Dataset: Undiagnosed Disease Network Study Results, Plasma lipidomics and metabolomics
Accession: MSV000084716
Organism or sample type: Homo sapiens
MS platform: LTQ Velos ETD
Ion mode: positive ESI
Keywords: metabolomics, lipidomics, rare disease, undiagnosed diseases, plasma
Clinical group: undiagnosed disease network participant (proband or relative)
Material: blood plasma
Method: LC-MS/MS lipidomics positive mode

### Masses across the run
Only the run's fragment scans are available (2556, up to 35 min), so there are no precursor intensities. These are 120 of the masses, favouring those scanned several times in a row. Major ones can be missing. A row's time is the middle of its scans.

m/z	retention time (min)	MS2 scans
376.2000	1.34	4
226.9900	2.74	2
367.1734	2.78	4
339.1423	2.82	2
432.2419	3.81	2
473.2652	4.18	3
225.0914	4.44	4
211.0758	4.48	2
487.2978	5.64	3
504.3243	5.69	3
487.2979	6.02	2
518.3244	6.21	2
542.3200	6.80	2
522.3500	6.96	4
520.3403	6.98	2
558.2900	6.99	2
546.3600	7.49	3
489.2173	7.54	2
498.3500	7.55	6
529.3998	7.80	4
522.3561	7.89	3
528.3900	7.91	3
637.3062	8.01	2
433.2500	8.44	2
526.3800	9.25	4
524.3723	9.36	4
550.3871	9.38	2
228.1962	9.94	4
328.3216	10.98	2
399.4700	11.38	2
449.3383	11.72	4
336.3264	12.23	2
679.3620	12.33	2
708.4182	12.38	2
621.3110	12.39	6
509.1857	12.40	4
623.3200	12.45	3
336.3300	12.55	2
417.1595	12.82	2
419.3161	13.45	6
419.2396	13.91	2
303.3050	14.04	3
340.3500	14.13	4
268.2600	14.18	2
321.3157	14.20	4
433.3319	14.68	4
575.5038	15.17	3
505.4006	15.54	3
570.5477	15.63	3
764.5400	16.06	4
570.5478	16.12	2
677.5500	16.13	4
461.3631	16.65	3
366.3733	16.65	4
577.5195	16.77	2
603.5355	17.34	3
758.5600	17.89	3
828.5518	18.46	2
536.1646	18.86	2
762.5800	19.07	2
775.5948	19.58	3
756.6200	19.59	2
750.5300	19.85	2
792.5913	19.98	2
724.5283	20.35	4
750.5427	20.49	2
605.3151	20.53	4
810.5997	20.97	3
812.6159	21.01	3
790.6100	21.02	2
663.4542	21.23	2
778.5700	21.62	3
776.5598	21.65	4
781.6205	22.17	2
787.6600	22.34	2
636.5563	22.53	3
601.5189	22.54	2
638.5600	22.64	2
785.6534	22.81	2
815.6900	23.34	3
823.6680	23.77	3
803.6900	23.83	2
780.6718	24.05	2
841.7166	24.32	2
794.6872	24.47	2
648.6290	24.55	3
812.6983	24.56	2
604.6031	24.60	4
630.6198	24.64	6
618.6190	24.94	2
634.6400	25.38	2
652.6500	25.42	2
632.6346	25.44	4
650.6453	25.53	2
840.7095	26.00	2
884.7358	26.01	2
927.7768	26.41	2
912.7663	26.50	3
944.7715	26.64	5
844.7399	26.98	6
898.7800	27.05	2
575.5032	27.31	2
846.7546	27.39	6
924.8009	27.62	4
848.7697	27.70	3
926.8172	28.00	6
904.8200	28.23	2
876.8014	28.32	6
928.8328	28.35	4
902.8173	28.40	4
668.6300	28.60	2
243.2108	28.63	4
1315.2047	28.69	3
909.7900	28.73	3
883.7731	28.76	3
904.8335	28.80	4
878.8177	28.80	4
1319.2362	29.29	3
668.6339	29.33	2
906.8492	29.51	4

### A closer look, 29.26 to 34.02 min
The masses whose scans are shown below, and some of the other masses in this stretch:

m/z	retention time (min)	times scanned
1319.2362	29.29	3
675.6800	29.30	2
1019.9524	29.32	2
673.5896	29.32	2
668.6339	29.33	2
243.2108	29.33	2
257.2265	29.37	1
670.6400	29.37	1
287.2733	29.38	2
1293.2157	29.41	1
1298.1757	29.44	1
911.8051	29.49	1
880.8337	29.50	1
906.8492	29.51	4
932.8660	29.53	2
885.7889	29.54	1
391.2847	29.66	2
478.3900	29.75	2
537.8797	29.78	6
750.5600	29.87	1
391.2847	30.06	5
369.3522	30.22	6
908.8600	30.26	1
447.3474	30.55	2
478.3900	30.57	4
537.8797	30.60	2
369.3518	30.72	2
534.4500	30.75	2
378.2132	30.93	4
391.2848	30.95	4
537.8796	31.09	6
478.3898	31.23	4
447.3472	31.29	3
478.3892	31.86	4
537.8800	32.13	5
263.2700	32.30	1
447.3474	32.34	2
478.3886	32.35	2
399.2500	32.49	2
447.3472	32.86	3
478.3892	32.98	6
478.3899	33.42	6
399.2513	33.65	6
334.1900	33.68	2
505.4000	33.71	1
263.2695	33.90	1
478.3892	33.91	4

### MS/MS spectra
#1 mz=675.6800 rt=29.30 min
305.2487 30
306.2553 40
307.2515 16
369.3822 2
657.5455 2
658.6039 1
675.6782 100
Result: Candidate ion formulas, none certain: C44H87N2O2+ 0.20. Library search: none.

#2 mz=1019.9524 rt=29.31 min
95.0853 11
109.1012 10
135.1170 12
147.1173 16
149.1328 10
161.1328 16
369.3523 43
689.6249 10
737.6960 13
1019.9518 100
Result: Likely formula C72H122O2 ([M+H]+, ion C72H123O2+). A better scan would help confirm this.
Annotated peaks: 95.0853: C7H11+; 109.1012: C8H13+; 135.1170: C10H15+; 147.1173: C11H15+; 149.1328: C11H17+; 161.1328: C12H17+; 369.3523: C27H45+; 689.6249: C48H81O2+; 737.6960: C54H89+; 1019.9518: C72H123O2+ (precursor)
Ranked candidates for C72H122O2 [M+H]+: CC(C)CCCC(C)C1CCC2C3CC=C4CC(CCCCCCCCC=CCCCCCCCC(=O)OC5CCC6(C)C(=CCC7C6CCC6(C)C(C(C)CCCC(C)C)CCC76)C5)CCC4(C)C3CCC12C: 0.25; other: 0.75

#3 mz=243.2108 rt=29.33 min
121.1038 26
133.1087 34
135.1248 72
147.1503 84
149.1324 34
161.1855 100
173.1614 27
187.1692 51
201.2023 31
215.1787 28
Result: Ion formula C18H27+; adduct and structure open. A better scan would help confirm this. Much of the strong signal is not assigned to this ion.

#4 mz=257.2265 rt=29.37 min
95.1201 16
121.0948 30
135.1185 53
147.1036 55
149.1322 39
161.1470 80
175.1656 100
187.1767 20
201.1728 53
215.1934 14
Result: Fragments with one fitting formula: 149.1322 C11H17+. No confident formula. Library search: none.

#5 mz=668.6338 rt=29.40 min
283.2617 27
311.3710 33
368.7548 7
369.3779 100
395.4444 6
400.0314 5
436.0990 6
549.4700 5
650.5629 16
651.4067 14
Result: Ion formula probably C45H82NO2+. Much of the strong signal is not assigned to this ion.

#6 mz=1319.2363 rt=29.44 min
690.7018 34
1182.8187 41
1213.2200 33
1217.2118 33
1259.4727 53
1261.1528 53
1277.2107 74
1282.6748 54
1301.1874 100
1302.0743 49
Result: Ion formula C90H160NO4+; adduct and structure open. Another ion of the same compound would help confirm this.

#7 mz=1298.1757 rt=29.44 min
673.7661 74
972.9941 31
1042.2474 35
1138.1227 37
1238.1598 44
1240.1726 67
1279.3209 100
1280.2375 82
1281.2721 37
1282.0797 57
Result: Ion formula probably C90H153O4+. Another ion of the same compound would help confirm this.

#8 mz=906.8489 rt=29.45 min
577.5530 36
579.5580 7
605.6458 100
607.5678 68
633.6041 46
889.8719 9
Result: Ion formula probably C57H112NO6+.
Annotated peaks: 577.5530: C38H73O3+; 607.5678: C39H75O4+

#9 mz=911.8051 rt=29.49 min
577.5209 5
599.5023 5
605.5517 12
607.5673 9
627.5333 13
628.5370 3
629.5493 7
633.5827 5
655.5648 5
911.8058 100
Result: Likely formula C57H108O6 ([M+Na]+, ion C57H108NaO6+). Class: Glycerolipids.
Annotated peaks: 599.5023: C37H68NaO4+; 627.5333: C39H72NaO4+; 655.5648: C41H76NaO4+; 911.8058: C57H108NaO6+ (precursor)

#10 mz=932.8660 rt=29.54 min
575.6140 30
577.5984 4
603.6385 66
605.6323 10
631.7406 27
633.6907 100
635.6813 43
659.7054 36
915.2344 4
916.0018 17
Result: Ion formula probably C59H114NO6+.
Annotated peaks: 575.6140: C40H79O+; 633.6907: C44H89O+; 659.7054: C46H91O+

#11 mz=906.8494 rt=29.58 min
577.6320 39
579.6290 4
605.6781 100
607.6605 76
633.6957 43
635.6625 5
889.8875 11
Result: Appears at about the same time as scan 9, and together they fit one molecule, C57H108O6, as [M+Na]+ there and [M+NH4]+ here. That would make the ion C57H112NO6+.
Annotated peaks: 577.6320: C40H81O+; 633.6957: C44H89O+

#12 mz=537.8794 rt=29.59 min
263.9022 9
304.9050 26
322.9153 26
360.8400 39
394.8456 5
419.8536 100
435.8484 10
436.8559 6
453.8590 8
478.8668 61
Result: Reads as inorganic or metal-containing ion.

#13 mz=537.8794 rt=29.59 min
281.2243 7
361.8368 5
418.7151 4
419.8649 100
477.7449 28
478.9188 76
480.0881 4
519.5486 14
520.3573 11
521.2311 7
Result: Reads as inorganic or metal-containing ion.

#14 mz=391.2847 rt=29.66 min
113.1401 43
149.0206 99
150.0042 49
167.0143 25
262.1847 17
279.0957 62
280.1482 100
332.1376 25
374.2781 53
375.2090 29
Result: Ion formula probably C24H39O4+. A better scan would help confirm this. Much of the strong signal is not assigned to this ion.

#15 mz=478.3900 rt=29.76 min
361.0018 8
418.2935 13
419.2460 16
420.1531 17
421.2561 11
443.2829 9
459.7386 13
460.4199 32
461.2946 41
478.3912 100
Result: Ion formula probably C29H52NO4+. A better scan would help confirm this.

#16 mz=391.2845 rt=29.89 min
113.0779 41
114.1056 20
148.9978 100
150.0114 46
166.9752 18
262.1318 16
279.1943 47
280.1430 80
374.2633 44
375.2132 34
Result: Ion formula probably C24H39O4+. A better scan would help confirm this.

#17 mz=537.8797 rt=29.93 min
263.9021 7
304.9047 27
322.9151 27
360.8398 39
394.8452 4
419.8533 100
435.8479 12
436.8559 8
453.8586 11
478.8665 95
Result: Reads as inorganic or metal-containing ion.

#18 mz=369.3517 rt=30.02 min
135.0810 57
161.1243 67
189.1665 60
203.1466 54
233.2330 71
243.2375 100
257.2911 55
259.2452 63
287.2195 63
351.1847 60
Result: Ion formula probably C27H45+. A better scan would help confirm this.

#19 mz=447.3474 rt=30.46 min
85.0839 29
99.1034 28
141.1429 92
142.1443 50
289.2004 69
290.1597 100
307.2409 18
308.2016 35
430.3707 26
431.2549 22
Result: Ion formula probably C28H47O4+. A better scan would help confirm this. Much of the strong signal is not assigned to this ion.

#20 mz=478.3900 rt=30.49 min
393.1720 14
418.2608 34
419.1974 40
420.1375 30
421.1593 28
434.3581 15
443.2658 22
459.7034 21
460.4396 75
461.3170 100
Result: Ion formula probably C29H52NO4+. A better scan would help confirm this.

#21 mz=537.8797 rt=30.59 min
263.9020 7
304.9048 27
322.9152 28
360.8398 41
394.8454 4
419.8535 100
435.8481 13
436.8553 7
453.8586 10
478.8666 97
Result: Reads as inorganic or metal-containing ion.

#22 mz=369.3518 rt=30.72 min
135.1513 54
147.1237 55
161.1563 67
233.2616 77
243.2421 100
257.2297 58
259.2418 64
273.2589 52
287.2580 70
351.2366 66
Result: Ion formula probably C27H45+.

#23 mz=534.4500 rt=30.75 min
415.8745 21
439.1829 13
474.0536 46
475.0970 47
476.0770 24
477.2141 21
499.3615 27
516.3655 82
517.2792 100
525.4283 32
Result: Ion formula probably C33H60NO4+. A better scan would help confirm this.

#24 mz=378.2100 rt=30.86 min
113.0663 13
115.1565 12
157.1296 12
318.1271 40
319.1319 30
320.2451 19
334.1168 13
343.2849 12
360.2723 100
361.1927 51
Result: Ion formula probably C17H32NO8+. A better scan would help confirm this.

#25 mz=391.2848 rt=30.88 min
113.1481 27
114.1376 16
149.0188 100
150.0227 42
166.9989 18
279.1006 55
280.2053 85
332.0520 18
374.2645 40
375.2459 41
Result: Ion formula probably C24H39O4+. Much of the strong signal is not assigned to this ion.

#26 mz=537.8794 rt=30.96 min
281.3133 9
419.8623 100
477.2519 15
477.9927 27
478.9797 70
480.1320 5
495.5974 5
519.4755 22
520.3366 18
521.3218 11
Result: Reads as inorganic or metal-containing ion. A better scan would help confirm this.

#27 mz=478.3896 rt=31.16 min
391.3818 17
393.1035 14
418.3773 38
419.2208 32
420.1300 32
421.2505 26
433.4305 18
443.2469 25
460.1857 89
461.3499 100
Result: Ion formula probably C29H52NO4+.

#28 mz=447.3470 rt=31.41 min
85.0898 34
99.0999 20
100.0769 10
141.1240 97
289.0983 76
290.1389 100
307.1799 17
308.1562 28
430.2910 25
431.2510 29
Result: Ion formula probably C28H47O4+. A better scan would help confirm this. Much of the strong signal is not assigned to this ion.

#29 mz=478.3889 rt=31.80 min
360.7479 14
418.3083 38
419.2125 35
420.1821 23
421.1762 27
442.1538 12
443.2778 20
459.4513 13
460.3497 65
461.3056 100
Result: Ion formula probably C29H52NO4+. A better scan would help confirm this.

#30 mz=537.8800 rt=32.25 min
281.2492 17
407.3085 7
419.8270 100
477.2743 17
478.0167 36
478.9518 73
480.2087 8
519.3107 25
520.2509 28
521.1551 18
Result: Reads as inorganic or metal-containing ion. A better scan would help confirm this.

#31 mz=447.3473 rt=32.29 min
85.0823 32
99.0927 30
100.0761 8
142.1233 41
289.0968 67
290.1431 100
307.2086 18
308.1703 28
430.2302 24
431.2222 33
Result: Ion formula probably C28H47O4+. A better scan would help confirm this. Much of the strong signal is not assigned to this ion.

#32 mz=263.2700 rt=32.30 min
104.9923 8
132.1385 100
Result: Ion formula probably C14H35N2O2+.
Annotated peaks: 132.1385: C7H18NO+

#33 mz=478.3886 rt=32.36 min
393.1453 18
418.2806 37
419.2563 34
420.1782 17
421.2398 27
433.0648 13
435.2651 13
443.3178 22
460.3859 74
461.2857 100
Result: Ion formula probably C29H52NO4+.

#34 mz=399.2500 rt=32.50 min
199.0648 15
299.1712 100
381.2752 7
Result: Ion formula probably C18H40O7P+. A better scan would help confirm this. Much of the strong signal is not assigned to this ion.

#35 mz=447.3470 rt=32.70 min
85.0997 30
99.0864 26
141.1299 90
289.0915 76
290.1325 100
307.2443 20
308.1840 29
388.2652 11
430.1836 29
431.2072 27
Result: Ion formula probably C28H47O4+. Much of the strong signal is not assigned to this ion.

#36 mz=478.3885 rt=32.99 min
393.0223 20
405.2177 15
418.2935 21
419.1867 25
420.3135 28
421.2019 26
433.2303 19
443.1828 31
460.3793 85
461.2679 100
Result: Ion formula probably C29H52NO4+.

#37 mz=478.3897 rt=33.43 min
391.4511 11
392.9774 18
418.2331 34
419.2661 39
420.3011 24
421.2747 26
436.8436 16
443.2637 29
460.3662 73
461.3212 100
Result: Ion formula probably C29H52NO4+. A better scan would help confirm this.

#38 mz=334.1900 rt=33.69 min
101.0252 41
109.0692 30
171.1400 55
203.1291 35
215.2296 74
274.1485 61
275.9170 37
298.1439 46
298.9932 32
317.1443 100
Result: No confident formula. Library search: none.

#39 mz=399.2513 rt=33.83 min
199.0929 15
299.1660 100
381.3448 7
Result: Ion formula C18H40O7P+; adduct and structure open. A better scan would help confirm this. Much of the strong signal is not assigned to this ion.

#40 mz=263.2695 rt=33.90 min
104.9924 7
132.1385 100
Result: Ion formula probably C14H35N2O2+.
Annotated peaks: 132.1385: C7H18NO+

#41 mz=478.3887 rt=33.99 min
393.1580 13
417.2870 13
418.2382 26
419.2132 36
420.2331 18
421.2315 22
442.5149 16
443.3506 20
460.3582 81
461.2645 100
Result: Ion formula probably C29H52NO4+. A better scan would help confirm this.

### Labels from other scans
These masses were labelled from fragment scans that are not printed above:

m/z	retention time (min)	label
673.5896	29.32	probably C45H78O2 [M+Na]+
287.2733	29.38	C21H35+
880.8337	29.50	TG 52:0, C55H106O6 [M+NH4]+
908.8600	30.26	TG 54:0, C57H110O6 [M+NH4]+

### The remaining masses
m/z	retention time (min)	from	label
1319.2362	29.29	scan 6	probably C90H160NO4+
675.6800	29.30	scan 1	not assigned
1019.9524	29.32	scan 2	probably C72H122O2 [M+H]+
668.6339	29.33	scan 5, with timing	probably [M+NH4]+ of the molecule that gives 673.5896 (C45H78O2)
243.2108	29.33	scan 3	probably C18H27+ (the spectrum may be mixed)
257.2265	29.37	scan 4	not assigned
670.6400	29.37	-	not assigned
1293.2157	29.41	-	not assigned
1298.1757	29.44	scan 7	tentatively C90H153O4+
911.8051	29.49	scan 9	probably C57H108O6 [M+Na]+
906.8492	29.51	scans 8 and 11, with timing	probably [M+NH4]+ of the molecule that gives 911.8051 (C57H108O6)
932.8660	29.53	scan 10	tentatively C59H114NO6+
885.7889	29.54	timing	probably [M+Na]+ of the molecule that gives 880.8337 (TG 52:0)
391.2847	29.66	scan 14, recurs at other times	tentatively C24H39O4+ (the spectrum may be mixed) (perhaps background, or a peak's tail)
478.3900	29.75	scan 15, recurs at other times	tentatively C29H52NO4+ (perhaps background, or a peak's tail)
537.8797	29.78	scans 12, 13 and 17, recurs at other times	probably an inorganic or metal-containing ion (perhaps background, or a peak's tail)
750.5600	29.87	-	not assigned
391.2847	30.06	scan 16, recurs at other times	tentatively C24H39O4+ (perhaps background, or a peak's tail)
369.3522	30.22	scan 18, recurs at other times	tentatively C27H45+ (perhaps background, or a peak's tail)
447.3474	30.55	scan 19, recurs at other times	tentatively C28H47O4+ (the spectrum may be mixed) (perhaps background, or a peak's tail)
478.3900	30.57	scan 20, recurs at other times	tentatively C29H52NO4+ (perhaps background, or a peak's tail)
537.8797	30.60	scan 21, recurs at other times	probably an inorganic or metal-containing ion (perhaps background, or a peak's tail)
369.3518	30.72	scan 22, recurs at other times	tentatively C27H45+ (perhaps background, or a peak's tail)
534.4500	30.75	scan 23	tentatively C33H60NO4+
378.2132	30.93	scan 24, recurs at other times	tentatively C17H32NO8+ (perhaps background, or a peak's tail)
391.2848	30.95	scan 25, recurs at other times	tentatively C24H39O4+ (the spectrum may be mixed) (perhaps background, or a peak's tail)
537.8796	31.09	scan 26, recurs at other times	probably an inorganic or metal-containing ion (perhaps background, or a peak's tail)
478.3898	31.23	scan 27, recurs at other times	tentatively C29H52NO4+ (perhaps background, or a peak's tail)
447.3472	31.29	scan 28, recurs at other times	tentatively C28H47O4+ (the spectrum may be mixed) (perhaps background, or a peak's tail)
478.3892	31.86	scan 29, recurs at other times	tentatively C29H52NO4+ (perhaps background, or a peak's tail)
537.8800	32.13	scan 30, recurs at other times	probably an inorganic or metal-containing ion (perhaps background, or a peak's tail)
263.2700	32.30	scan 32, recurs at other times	tentatively C14H35N2O2+ (perhaps background, or a peak's tail)
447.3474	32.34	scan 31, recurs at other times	tentatively C28H47O4+ (the spectrum may be mixed) (perhaps background, or a peak's tail)
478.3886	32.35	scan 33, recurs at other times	tentatively C29H52NO4+ (perhaps background, or a peak's tail)
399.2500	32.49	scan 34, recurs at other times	tentatively C18H40O7P+ (the spectrum may be mixed) (perhaps background, or a peak's tail)
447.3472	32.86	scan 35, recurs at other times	tentatively C28H47O4+ (the spectrum may be mixed) (perhaps background, or a peak's tail)
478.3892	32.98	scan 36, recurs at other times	tentatively C29H52NO4+ (perhaps background, or a peak's tail)
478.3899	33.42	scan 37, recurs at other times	tentatively C29H52NO4+ (perhaps background, or a peak's tail)
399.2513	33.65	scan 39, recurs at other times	probably C18H40O7P+ (the spectrum may be mixed) (perhaps background, or a peak's tail)
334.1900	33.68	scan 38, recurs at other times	not assigned (perhaps background, or a peak's tail)
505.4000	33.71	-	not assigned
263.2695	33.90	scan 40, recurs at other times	tentatively C14H35N2O2+ (perhaps background, or a peak's tail)
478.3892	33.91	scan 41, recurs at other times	tentatively C29H52NO4+ (perhaps background, or a peak's tail)

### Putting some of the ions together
- At 29.32 min, 2 masses probably come from one molecule, C45H78O2: 673.5896 [M+Na]+ and 668.6339 [M+NH4]+.
- At 29.49 min, 2 masses probably come from one molecule, C57H108O6: 911.8051 [M+Na]+ and 906.8492 [M+NH4]+.
- At 29.50 min, 2 masses probably come from one molecule, TG 52:0 (C55H106O6): 880.8337 [M+NH4]+ and 885.7889 [M+Na]+.